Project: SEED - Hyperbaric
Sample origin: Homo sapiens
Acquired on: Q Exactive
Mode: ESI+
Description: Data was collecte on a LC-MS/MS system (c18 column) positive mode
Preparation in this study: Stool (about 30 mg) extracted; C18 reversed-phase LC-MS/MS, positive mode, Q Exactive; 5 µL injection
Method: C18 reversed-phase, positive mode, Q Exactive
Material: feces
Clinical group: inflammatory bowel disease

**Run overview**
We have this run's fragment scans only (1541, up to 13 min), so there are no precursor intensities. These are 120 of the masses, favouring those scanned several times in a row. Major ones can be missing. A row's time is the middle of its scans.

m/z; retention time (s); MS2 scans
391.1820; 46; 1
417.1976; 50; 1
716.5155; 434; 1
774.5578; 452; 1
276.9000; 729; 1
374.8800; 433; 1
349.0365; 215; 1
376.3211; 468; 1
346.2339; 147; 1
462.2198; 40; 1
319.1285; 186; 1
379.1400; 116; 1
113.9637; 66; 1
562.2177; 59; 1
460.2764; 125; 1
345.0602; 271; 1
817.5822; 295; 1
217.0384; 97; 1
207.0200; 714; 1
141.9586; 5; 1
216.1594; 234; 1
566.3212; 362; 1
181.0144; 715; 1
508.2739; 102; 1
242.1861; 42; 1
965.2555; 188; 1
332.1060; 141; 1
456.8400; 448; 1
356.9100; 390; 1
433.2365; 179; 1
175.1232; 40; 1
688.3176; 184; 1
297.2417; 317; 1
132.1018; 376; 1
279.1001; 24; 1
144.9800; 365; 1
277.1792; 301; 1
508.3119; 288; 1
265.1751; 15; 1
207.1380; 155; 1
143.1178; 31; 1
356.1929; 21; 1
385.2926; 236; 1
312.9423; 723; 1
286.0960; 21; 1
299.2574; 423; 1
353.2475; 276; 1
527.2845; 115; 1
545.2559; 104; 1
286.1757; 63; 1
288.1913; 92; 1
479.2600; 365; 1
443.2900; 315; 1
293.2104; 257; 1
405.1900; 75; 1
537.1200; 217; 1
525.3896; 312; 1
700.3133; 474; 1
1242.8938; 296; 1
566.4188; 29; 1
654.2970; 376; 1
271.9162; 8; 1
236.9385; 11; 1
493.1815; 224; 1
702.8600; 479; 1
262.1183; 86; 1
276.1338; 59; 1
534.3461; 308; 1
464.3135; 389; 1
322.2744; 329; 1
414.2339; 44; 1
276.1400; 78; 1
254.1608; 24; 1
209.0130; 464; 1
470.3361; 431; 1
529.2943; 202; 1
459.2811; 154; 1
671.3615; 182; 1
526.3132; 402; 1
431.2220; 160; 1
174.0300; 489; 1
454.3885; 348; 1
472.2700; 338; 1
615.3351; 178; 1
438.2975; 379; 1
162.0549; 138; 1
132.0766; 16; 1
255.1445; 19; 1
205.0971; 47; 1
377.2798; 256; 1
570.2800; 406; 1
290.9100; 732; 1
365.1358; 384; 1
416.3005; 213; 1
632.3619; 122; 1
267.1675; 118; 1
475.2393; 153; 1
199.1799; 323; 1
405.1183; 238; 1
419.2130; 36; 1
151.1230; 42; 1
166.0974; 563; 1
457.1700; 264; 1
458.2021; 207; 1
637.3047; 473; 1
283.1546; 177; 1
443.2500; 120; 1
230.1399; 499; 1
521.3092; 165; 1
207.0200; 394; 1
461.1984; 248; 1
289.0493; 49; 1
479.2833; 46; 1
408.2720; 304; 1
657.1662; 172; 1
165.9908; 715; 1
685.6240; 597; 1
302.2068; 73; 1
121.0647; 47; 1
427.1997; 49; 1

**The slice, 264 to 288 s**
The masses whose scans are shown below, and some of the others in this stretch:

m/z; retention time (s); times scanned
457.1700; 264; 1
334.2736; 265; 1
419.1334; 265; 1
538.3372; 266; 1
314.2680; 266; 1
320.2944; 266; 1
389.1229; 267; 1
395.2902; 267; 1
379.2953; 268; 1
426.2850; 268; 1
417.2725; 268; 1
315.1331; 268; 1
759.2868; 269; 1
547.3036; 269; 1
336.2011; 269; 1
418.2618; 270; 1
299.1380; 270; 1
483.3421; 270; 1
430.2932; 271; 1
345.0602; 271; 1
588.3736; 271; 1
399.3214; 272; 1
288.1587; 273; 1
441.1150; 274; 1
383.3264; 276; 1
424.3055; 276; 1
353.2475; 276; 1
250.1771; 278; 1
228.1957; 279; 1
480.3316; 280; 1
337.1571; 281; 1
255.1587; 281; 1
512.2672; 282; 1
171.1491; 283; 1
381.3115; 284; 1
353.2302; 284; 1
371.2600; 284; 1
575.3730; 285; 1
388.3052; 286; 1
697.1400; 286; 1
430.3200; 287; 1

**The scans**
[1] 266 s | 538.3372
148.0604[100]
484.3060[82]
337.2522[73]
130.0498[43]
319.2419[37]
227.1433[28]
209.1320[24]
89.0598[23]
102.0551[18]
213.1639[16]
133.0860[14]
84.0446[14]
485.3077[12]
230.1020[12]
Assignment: Neutral formula C29H47NO8 ([M+H]+); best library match Glu-CA, SMILES CC(CCC(=O)NC(CCC(=O)O)C(=O)O)C1CCC2C3C(O)CC4CC(O)CCC4(C)C3CC(O)C12C. Isomers are not excluded.
Peaks:
84.0446 C4H6NO+
102.0551 C4H8NO2+
130.0498 C5H8NO3+
148.0604 C5H10NO4+
209.1320 C16H17+
213.1639 C16H21+
227.1433 C16H19O+
230.1020 C10H16NO5+
484.3060 C29H42NO5+ (3 H2O lost)

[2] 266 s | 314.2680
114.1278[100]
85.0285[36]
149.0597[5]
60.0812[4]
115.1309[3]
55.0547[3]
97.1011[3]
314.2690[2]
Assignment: Tentative composition C18H36NO3+. (p = 0.77).
Peaks:
85.0285 C4H5O2+
114.1278 C7H16N+
314.2690 C18H36NO3+ (precursor)

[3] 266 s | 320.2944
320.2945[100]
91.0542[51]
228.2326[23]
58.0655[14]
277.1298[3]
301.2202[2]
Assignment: Likely formula C21H38NO ([M]+, ion C21H38NO+). (p = 0.94). Likely class: Benzene and substituted derivatives.
Peaks:
58.0655 C3H8N+
91.0542 C7H7+
228.2326 C14H30NO+ (C7H8 lost)
320.2945 C21H38NO+ (precursor)

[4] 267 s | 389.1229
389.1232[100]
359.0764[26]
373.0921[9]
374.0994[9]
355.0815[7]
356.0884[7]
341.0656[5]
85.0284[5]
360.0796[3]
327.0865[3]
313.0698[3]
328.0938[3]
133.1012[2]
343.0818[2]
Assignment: [M+H]+ of C20H20O8: Artemetin, COc1ccc(-c2oc3cc(OC)c(OC)c(O)c3c(=O)c2OC)cc1OC, or an isomer much like it. (p = 0.97).
Possible structures for C20H20O8 [M+H]+ (probability):
Artemetin, COc1ccc(-c2oc3cc(OC)c(OC)c(O)c3c(=O)c2OC)cc1OC, p=12%
other, p=88%
Peaks:
85.0284 C4H5O2+
133.1012 C10H13+
313.0698 C17H13O6+ (C3H8O2 lost)
327.0865 C18H15O6+ (C2H6O2 lost)
328.0938 C18H16O6+•
341.0656 C18H13O7+
343.0818 C18H15O7+ (C2H6O lost)
355.0815 C19H15O7+
356.0884 C19H16O7+•
359.0764 C18H15O8+ (C2H6 lost)
373.0921 C19H17O8+ (CH4 lost)
374.0994 C19H18O8+•
389.1232 C20H21O8+ (precursor)

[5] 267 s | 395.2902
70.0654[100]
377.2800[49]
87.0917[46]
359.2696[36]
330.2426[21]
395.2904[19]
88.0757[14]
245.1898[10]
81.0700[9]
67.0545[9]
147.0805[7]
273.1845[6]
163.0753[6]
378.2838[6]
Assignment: Likely formula C22H38N2O4 ([M+H]+, ion C22H39N2O4+). (p = 0.84).
Peaks:
67.0545 C5H7+
70.0654 C4H8N+
81.0700 C6H9+
87.0917 C4H11N2+
88.0757 C4H10NO+
147.0805 C10H11O+
163.0753 C10H11O2+
245.1898 C17H25O+
330.2426 C21H32NO2+
359.2696 C22H35N2O2+ (2 H2O lost)
377.2800 C22H37N2O3+ (H2O lost)
395.2904 C22H39N2O4+ (precursor)

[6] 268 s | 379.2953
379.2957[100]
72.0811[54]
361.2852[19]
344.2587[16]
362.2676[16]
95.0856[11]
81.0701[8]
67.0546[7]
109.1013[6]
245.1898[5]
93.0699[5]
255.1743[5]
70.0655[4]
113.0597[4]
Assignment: Likely formula C22H38N2O3 ([M+H]+, ion C22H39N2O3+). (p = 0.84).
Peaks:
67.0546 C5H7+
70.0655 C4H8N+
72.0811 C4H10N+
81.0701 C6H9+
93.0699 C7H9+
95.0856 C7H11+
109.1013 C8H13+
113.0597 C6H9O2+
245.1898 C17H25O+
344.2587 C22H34NO2+ (H2O + NH3 lost)
361.2852 C22H37N2O2+ (H2O lost)
362.2676 C22H36NO3+ (NH3 lost)
379.2957 C22H39N2O3+ (precursor)

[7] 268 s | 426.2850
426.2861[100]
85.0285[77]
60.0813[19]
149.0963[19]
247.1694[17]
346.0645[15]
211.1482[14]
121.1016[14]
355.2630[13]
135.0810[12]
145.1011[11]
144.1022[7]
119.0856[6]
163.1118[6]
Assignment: Fragments are those of a acylcarnitine. Mass fits CAR 16:3;O2, C23H39NO6, as [M+H]+. Only the carbons, unsaturation and extra oxygens of the chain are known.
Peaks:
60.0813 C3H10N+
85.0285 C4H5O2+
119.0856 C9H11+
121.1016 C9H13+
135.0810 C9H11O+
144.1022 C7H14NO2+
145.1011 C11H13+
149.0963 C10H13O+
163.1118 C11H15O+
211.1482 C16H19+
247.1694 C16H23O2+
426.2861 C23H40NO6+ (precursor)

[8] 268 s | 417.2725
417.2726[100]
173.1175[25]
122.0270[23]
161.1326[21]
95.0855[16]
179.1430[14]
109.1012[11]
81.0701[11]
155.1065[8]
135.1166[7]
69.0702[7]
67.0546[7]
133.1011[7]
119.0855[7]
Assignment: Comes out with scan 5, and the two masses fit one molecule, C22H38N2O4, as [M+H]+ there and [M+Na]+ here. So this ion is probably C22H38N2NaO4+.
Peaks:
67.0546 C5H7+
69.0702 C5H9+
81.0701 C6H9+
95.0855 C7H11+
109.1012 C8H13+
119.0855 C9H11+
133.1011 C10H13+
135.1166 C10H15+
155.1065 C9H15O2+
161.1326 C12H17+
173.1175 C9H17O3+
179.1430 C12H19O+
417.2726 C22H38N2NaO4+ (precursor)

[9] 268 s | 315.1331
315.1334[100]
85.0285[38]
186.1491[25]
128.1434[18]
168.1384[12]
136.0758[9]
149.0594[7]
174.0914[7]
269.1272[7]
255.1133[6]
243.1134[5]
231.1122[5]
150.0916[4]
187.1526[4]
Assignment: Tentative composition C17H19N2O4+. (p = 0.54).
Peaks:
85.0285 C4H5O2+
136.0758 C8H10NO+
149.0594 C9H9O2+
150.0916 C9H12NO+
174.0914 C11H12NO+
231.1122 C13H15N2O2+ (C4H4O2 lost)
243.1134 C14H15N2O2+ (C3H4O2 lost)
255.1133 C15H15N2O2+ (C2H4O2 lost)
315.1334 C17H19N2O4+ (precursor)

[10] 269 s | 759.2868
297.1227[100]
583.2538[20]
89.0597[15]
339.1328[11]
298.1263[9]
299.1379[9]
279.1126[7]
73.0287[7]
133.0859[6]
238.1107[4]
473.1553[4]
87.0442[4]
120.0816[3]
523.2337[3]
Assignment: Likely formula C39H42N4O12 ([M+H]+, ion C39H43N4O12+). (p = 0.86). Likely class: Tetrapyrroles and derivatives.
Peaks:
73.0287 C3H5O2+
89.0597 C4H9O2+
133.0859 C6H13O3+
279.1126 C17H15N2O2+
297.1227 C17H17N2O3+
299.1379 C17H19N2O3+
339.1328 C19H19N2O4+

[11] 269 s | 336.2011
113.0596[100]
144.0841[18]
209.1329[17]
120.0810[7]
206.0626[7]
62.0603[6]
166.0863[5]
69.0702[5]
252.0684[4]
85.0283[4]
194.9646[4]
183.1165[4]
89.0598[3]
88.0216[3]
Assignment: Tentative composition C15H30NO7+. (p = 0.56).
Peaks:
62.0603 C2H8NO+
69.0702 C5H9+
85.0283 C4H5O2+
113.0596 C6H9O2+
120.0810 C8H10N+
166.0863 C9H12NO2+

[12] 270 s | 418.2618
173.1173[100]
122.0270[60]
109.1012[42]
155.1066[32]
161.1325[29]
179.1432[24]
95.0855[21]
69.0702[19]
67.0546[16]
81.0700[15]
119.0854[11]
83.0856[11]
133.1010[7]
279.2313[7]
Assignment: Likely formula C21H39NO5S ([M+H]+, ion C21H40NO5S+). (p = 0.93). Likely class: Fatty Acyls.
Peaks:
67.0546 C5H7+
69.0702 C5H9+
81.0700 C6H9+
83.0856 C6H11+
95.0855 C7H11+
109.1012 C8H13+
119.0854 C9H11+
122.0270 C3H8NO2S+
133.1010 C10H13+
155.1066 C9H15O2+
161.1325 C12H17+
173.1173 C9H17O3+
179.1432 C12H19O+
279.2313 C18H31O2+

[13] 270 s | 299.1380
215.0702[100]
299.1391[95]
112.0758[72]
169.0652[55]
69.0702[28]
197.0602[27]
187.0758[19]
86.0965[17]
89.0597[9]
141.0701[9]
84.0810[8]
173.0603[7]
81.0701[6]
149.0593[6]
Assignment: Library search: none. Formula candidates: C17H19N2O3+, score 0.30. Low-mass fragments fit 141.0701 C11H9+, 112.0758 C6H10NO+, 89.0597 C4H9O2+, 86.0965 C5H12N+, 84.0810 C5H10N+, 81.0701 C6H9+, 69.0702 C5H9+.

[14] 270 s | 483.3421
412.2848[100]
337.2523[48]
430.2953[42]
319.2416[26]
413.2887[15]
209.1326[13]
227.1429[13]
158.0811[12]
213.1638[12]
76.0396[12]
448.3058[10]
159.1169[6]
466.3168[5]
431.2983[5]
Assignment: Putatively glycocholic acid (C26H43NO6, [M+NH4]+): CC(CCC(O)=NCC(=O)O)C1CCC2C3C(O)CC4CC(O)CCC4(C)C3CC(O)C12C.
Peaks:
76.0396 C2H6NO2+
158.0811 C7H12NO3+
159.1169 C12H15+
209.1326 C16H17+
213.1638 C16H21+
227.1429 C16H19O+
319.2416 C24H31+
337.2523 C24H33O+
412.2848 C26H38NO3+
430.2953 C26H40NO4+ (2 H2O + NH3 lost)

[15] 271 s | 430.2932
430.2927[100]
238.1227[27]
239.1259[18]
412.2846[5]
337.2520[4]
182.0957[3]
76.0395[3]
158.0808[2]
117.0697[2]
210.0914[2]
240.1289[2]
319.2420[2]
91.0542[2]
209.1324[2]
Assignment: Elutes with scan 14, and together they fit one molecule, C26H43NO6, as [M+NH4]+ there and [M+H-2H2O]+ here. From this scan alone: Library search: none. No confident formula. Low-mass fragments fit 117.0697 C9H9+, 91.0542 C7H7+, 76.0395 C2H6NO2+.

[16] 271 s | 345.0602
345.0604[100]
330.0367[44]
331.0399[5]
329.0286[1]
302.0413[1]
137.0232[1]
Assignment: Ion formula C17H13O8+; adduct and structure open. (p = 0.99). Likely class: Flavonoids.
Peaks:
330.0367 C16H10O8+•
345.0604 C17H13O8+ (precursor)

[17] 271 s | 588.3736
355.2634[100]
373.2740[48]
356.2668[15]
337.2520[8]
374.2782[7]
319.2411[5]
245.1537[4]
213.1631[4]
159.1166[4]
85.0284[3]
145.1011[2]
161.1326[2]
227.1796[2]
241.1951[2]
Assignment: Likely formula C30H50O10 ([M+NH4]+, ion C30H54NO10+). Some main peaks are unassigned, so the spectrum may be mixed.

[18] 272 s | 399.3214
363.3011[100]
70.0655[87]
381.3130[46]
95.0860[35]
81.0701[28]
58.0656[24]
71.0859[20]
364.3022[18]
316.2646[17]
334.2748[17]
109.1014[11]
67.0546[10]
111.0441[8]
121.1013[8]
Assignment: Likely formula C22H42N2O4 ([M+H]+, ion C22H43N2O4+). (p = 0.79).
Peaks:
58.0656 C3H8N+
67.0546 C5H7+
70.0655 C4H8N+
71.0859 C5H11+
81.0701 C6H9+
95.0860 C7H11+
109.1014 C8H13+
111.0441 C6H7O2+
121.1013 C9H13+
316.2646 C21H34NO+
334.2748 C21H36NO2+
363.3011 C22H39N2O2+ (2 H2O lost)

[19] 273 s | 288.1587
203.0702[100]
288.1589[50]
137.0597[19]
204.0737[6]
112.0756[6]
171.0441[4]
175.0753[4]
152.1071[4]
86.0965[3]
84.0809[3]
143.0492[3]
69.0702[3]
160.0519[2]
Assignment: Ion formula C17H22NO3+; adduct and structure open. (p = 1.00). Likely class: Phenols.
Peaks:
112.0756 C6H10NO+
137.0597 C8H9O2+
171.0441 C11H7O2+
203.0702 C12H11O3+ (C5H11N lost)
288.1589 C17H22NO3+ (precursor)

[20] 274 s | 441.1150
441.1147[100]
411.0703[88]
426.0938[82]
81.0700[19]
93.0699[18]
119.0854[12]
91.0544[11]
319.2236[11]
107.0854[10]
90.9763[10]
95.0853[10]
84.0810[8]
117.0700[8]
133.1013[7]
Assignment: Tentative composition C21H22NaO9+. (p = 0.87).
Possible structures for C21H22O9 [M+Na]+ (probability):
Natsudaidain, COc1ccc(-c2oc3c(OC)c(OC)c(OC)c(OC)c3c(=O)c2O)cc1OC, p=9%
8-Hydroxy-3,5,7,3',4',5'-hexamethoxyflavone, COc1cc(-c2oc3c(O)c(OC)cc(OC)c3c(=O)c2OC)cc(OC)c1OC, p=4%
COc1ccc(-c2oc3c(OC)c(OC)c(OC)c(O)c3c(=O)c2OC)cc1OC, p=3%
other, p=84%
Peaks:
81.0700 C6H9+
91.0544 C7H7+
93.0699 C7H9+
95.0853 C7H11+
107.0854 C8H11+
117.0700 C9H9+
119.0854 C9H11+
133.1013 C10H13+
411.0703 C19H16NaO9+ (C2H6 lost)
426.0938 C20H19NaO9+•
441.1147 C21H22NaO9+ (precursor)

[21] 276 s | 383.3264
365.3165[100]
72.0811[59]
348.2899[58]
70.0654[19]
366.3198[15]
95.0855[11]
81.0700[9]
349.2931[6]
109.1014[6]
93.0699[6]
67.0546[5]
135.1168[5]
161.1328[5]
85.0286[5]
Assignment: Likely formula C22H42N2O3 ([M+H]+, ion C22H43N2O3+). (p = 0.97).
Peaks:
67.0546 C5H7+
70.0654 C4H8N+
72.0811 C4H10N+
81.0700 C6H9+
85.0286 C4H5O2+
93.0699 C7H9+
95.0855 C7H11+
109.1014 C8H13+
135.1168 C10H15+
161.1328 C12H17+
348.2899 C22H38NO2+ (H2O + NH3 lost)
365.3165 C22H41N2O2+ (H2O lost)

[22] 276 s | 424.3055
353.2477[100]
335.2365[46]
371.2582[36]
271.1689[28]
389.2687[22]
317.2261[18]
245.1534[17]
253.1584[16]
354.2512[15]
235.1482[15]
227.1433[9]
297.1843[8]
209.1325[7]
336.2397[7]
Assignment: Tentatively 7-Ketodeoxycholic acid, CC(CCC(=O)O)C1CCC2C3C(=O)CC4CC(O)CCC4(C)C3CC(O)C12C (C24H38O5, [M+NH4]+). (p = 0.67). Likely class: Steroids and steroid derivatives.
Possible structures for C24H38O5 [M+NH4]+ (probability):
7-Ketodeoxycholic acid, CC(CCC(=O)O)C1CCC2C3C(=O)CC4CC(O)CCC4(C)C3CC(O)C12C, p=67%
other, p=33%
Peaks:
209.1325 C16H17+
227.1433 C16H19O+
335.2365 C24H31O+
353.2477 C24H33O2+
371.2582 C24H35O3+ (2 H2O + NH3 lost)
389.2687 C24H37O4+ (H2O + NH3 lost)

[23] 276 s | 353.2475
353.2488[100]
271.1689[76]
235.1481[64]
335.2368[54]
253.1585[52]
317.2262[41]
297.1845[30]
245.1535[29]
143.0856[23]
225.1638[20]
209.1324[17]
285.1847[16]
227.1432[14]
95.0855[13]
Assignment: Ion formula C24H33O2+; adduct and structure open. (p = 0.99). Likely class: Steroids and steroid derivatives.
Peaks:
95.0855 C7H11+
143.0856 C11H11+
209.1324 C16H17+
225.1638 C17H21+
227.1432 C16H19O+
235.1481 C18H19+
245.1535 C16H21O2+
253.1585 C18H21O+
271.1689 C18H23O2+ (C6H10 lost)
285.1847 C19H25O2+ (C5H8 lost)
297.1845 C20H25O2+ (C4H8 lost)
317.2262 C24H29+ (2 H2O lost)
335.2368 C24H31O+ (H2O lost)
353.2488 C24H33O2+ (precursor)

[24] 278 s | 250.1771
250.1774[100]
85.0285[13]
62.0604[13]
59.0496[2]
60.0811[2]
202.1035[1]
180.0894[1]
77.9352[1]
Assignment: Tentatively 13-aminotridec-8-enoic acid, NCCCCC=CCCCCCCC(=O)O or a related isomer (C13H25NO2, [M+Na]+). (p = 0.62). Likely class: Fatty Acyls. This ion alone may not settle the call.
Peaks:
59.0496 C3H7O+
60.0811 C3H10N+
62.0604 C2H8NO+
85.0285 C4H5O2+
250.1774 C13H25NNaO2+ (precursor)

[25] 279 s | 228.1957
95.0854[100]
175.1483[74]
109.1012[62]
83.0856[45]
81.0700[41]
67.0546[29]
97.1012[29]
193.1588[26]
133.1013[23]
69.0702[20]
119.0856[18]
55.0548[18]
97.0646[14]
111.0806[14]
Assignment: Appears at about the same time as scan 24, and together they fit one molecule, C13H25NO2, as [M+Na]+ there and [M+H]+ here. So this ion is probably C13H26NO2+.
Peaks:
55.0548 C4H7+
67.0546 C5H7+
69.0702 C5H9+
81.0700 C6H9+
83.0856 C6H11+
95.0854 C7H11+
97.0646 C6H9O+
97.1012 C7H13+
109.1012 C8H13+
111.0806 C7H11O+
119.0856 C9H11+
133.1013 C10H13+
175.1483 C13H19+ (2 H2O + NH3 lost)
193.1588 C13H21O+ (H2O + NH3 lost)

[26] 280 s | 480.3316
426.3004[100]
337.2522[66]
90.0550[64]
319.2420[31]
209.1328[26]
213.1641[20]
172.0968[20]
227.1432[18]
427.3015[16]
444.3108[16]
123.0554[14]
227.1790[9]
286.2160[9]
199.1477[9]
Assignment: [M+H]+ of C27H45NO6: Ala-CA, CC(NC(=O)CCC(C)C1CCC2C3C(O)CC4CC(O)CCC4(C)C3CC(O)C12C)C(=O)O, or an isomer much like it. (p = 0.92).
Possible structures for C27H45NO6 [M+H]+ (probability):
Ala-CA, CC(NC(=O)CCC(C)C1CCC2C3C(O)CC4CC(O)CCC4(C)C3CC(O)C12C)C(=O)O, p=17%
CC(CCC(=O)NCCC(=O)O)C1CCC2C3C(O)CC4CC(O)CCC4(C)C3CC(O)C12C, p=3%
other, p=80%
Peaks:
90.0550 C3H8NO2+
172.0968 C8H14NO3+
199.1477 C15H19+
209.1328 C16H17+
213.1641 C16H21+
227.1432 C16H19O+
227.1790 C17H23+
286.2160 C19H28NO+
319.2420 C24H31+
337.2522 C24H33O+
426.3004 C27H40NO3+ (3 H2O lost)
444.3108 C27H42NO4+ (2 H2O lost)

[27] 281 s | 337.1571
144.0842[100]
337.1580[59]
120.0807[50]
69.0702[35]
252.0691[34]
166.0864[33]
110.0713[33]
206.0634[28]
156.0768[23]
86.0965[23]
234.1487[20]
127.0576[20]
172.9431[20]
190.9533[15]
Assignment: Likely formula C17H24N2O3S ([M+H]+, ion C17H25N2O3S+). (p = 0.89). Likely class: Carboxylic acids and derivatives.
Possible structures for C17H24N2O3S [M+H]+ (probability):
CC(C)CC1NC(C(=O)NC(Cc2ccccc2)C(=O)O)CS1 (in silico), p=15%
other, p=85%
Peaks:
69.0702 C5H9+
86.0965 C5H12N+
120.0807 C8H10N+
127.0576 C7H11S+
144.0842 C7H14NS+
166.0864 C9H12NO2+
206.0634 C11H12NOS+
234.1487 C14H20NO2+
252.0691 C12H14NO3S+ (C5H11N lost)
337.1580 C17H25N2O3S+ (precursor)

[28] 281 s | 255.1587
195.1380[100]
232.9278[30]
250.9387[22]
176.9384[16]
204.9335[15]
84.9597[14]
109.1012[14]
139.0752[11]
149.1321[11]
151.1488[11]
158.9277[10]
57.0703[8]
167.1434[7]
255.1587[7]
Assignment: Likely formula C14H22O4 ([M+H]+, ion C14H23O4+). (p = 0.89).
Peaks:
57.0703 C4H9+
109.1012 C8H13+
139.0752 C8H11O2+
149.1321 C11H17+
151.1488 C11H19+
167.1434 C11H19O+ (C3H4O3 lost)
195.1380 C12H19O2+ (C2H4O2 lost)
255.1587 C14H23O4+ (precursor)

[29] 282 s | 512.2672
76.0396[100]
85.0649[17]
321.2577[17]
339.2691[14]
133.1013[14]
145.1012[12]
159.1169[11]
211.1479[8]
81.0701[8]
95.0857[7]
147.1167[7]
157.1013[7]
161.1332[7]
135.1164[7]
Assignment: Likely formula C26H41NO7S ([M+H]+, ion C26H42NO7S+). (p = 0.72). Likely class: Steroids and steroid derivatives.
Possible structures (probability):
CC(CCC(=O)NCC(=O)O)C1CCC2C3CC=C4CC(OS(=O)(=O)O)CCC4(C)C3CCC12C as [M+H]+, p=27%
CC(CCC(=O)NCC(=O)O)C1CCC2C3C(O)CC4CC(OS(=O)(=O)O)CCC4(C)C3CCC12C as [M+H-H2O]+, p=5%
other, p=68%
Peaks:
76.0396 C2H6NO2+
81.0701 C6H9+
85.0649 C5H9O+
95.0857 C7H11+
133.1013 C10H13+
135.1164 C10H15+
145.1012 C11H13+
147.1167 C11H15+
157.1013 C12H13+
159.1169 C12H15+
161.1332 C12H17+
211.1479 C16H19+
321.2577 C24H33+
339.2691 C24H35O+

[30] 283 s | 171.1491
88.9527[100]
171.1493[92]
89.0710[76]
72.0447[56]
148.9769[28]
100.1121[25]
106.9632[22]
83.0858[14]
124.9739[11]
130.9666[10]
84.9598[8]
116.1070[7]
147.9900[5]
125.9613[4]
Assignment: Likely formula C9H18N2O ([M+H]+, ion C9H19N2O+).

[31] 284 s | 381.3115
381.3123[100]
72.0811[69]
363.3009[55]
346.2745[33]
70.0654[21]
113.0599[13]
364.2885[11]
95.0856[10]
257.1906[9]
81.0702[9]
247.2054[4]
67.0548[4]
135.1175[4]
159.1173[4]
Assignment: Likely formula C22H40N2O3 ([M+H]+, ion C22H41N2O3+). (p = 0.87).
Possible structures for C22H40N2O3 [M+H]+ (probability):
CCCCCC(O)C=CC1CCC(=O)C1CCCCC(=O)NCCCCN (in silico), p=10%
other, p=90%
Peaks:
67.0548 C5H7+
70.0654 C4H8N+
72.0811 C4H10N+
81.0702 C6H9+
95.0856 C7H11+
113.0599 C6H9O2+
135.1175 C10H15+
159.1173 C12H15+
247.2054 C17H27O+
346.2745 C22H36NO2+ (H2O + NH3 lost)
363.3009 C22H39N2O2+ (H2O lost)
381.3123 C22H41N2O3+ (precursor)

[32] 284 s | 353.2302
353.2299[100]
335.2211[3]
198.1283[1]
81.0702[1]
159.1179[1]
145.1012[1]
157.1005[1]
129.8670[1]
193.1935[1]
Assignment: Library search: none. No confident formula. Precursor loses H2O to 335.2211. Low-mass fragments fit 145.1012 C11H13+, 81.0702 C6H9+.

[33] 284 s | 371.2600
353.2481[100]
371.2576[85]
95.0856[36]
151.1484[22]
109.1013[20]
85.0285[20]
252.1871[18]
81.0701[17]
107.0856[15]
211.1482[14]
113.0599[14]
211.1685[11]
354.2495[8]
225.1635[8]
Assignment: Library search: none. No confident formula. Low-mass fragments fit 151.1484 C11H19+, 113.0599 C6H9O2+, 109.1013 C8H13+, 107.0856 C8H11+, 95.0856 C7H11+, 85.0285 C4H5O2+, 81.0701 C6H9+.

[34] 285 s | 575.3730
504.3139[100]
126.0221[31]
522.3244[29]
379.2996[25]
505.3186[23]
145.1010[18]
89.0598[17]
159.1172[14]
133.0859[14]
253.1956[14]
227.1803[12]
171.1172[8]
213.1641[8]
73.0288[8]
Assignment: Likely formula C29H51NO7S ([M+NH4]+, ion C29H55N2O7S+). (p = 0.95). Likely class: Steroids and steroid derivatives.
Possible structures for C29H51NO7S [M+NH4]+ (probability):
CC(CCCC(C)C1CCC2C3C(O)CC4CC(O)CCC4(C)C3CC(O)C12C)C(=O)NCCS(=O)(=O)O, p=48%
CC(CCCC(C)C1CCC2C3C(O)CC4CC(O)CC(O)C4(C)C3CCC12C)C(=O)NCCS(=O)(=O)O, p=4%
other, p=48%
Peaks:
73.0288 C3H5O2+
126.0221 C2H8NO3S+
145.1010 C11H13+
159.1172 C12H15+
171.1172 C13H15+
213.1641 C16H21+
227.1803 C17H23+
253.1956 C19H25+
504.3139 C29H46NO4S+
522.3244 C29H48NO5S+ (2 H2O + NH3 lost)

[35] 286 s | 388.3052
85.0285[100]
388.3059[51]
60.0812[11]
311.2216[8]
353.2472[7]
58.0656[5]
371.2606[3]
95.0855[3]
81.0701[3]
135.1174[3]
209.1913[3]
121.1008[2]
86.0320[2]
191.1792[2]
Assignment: [M+H]+ of CAR 14:0;O, C21H41NO5 (rule-based lipid annotation). Only the carbons, unsaturation and extra oxygens of the chain are known.
Peaks:
58.0656 C3H8N+
60.0812 C3H10N+
85.0285 C4H5O2+
311.2216 C18H31O4+
388.3059 C21H42NO5+ (precursor)

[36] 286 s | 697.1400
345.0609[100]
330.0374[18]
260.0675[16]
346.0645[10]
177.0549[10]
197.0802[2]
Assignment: Ion formula C33H29O17+; adduct and structure open. (p = 0.94).
Peaks:
177.0549 C10H9O3+
260.0675 C14H12O5+•
330.0374 C16H10O8+•
345.0609 C17H13O8+

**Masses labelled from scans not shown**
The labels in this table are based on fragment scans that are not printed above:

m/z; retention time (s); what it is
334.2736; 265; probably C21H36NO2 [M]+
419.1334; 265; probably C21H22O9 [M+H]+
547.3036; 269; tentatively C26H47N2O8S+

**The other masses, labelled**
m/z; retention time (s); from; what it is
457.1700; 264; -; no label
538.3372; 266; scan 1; putatively Glu-CA, C29H47NO8 [M+H]+
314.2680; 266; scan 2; tentatively C18H36NO3+
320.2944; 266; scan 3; probably C21H38NO [M]+
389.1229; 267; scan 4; Artemetin or an isomer, C20H20O8 [M+H]+
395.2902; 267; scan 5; probably C22H38N2O4 [M+H]+
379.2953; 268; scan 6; probably C22H38N2O3 [M+H]+
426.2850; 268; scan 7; CAR 16:3;O2, C23H39NO6 [M+H]+
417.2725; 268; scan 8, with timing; probably [M+Na]+ of the molecule that gives 395.2902 (C22H38N2O4)
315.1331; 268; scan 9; tentatively C17H19N2O4+
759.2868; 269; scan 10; probably C39H42N4O12 [M+H]+
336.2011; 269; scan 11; tentatively C15H30NO7+
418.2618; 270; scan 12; probably C21H39NO5S [M+H]+
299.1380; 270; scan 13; no label
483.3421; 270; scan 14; putatively glycocholic acid, C26H43NO6 [M+NH4]+
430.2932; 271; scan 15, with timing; probably [M+H-2H2O]+ of the molecule that gives 483.3421 (putatively glycocholic acid)
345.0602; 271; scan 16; C17H13O8+
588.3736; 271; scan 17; probably C30H50O10 [M+NH4]+ (the spectrum may be mixed)
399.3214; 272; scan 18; probably C22H42N2O4 [M+H]+
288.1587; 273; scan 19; C17H22NO3+
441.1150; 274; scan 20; tentatively C21H22NaO9+
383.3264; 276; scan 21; probably C22H42N2O3 [M+H]+
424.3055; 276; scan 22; tentatively 7-Ketodeoxycholic acid, C24H38O5 [M+NH4]+
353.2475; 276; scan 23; C24H33O2+
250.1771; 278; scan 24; tentatively 13-aminotridec-8-enoic acid or an isomer, C13H25NO2 [M+Na]+
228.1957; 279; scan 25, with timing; probably [M+H]+ of the molecule that gives 250.1771 (tentatively 13-aminotridec-8-enoic acid or an isomer)
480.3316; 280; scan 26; Ala-CA or an isomer, C27H45NO6 [M+H]+
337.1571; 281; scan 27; probably C17H24N2O3S [M+H]+
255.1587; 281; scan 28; probably C14H22O4 [M+H]+
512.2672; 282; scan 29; probably C26H41NO7S [M+H]+
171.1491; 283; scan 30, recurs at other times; probably C9H18N2O [M+H]+ (perhaps background, or a peak's tail)
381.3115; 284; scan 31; probably C22H40N2O3 [M+H]+
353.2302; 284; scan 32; no label
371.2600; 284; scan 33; no label
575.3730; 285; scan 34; probably C29H51NO7S [M+NH4]+
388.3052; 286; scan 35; CAR 14:0;O, C21H41NO5 [M+H]+
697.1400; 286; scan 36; C33H29O17+
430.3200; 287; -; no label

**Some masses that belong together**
- At 267 s, 2 masses probably come from one molecule, C22H38N2O4: 395.2902 [M+H]+ and 417.2725 [M+Na]+.
- At 270 s, 2 masses probably come from one molecule, putatively glycocholic acid (C26H43NO6): 483.3421 [M+NH4]+ and 430.2932 [M+H-2H2O]+.
- At 278 s, 2 masses probably come from one molecule, tentatively 13-aminotridec-8-enoic acid or an isomer (C13H25NO2): 250.1771 [M+Na]+ and 228.1957 [M+H]+.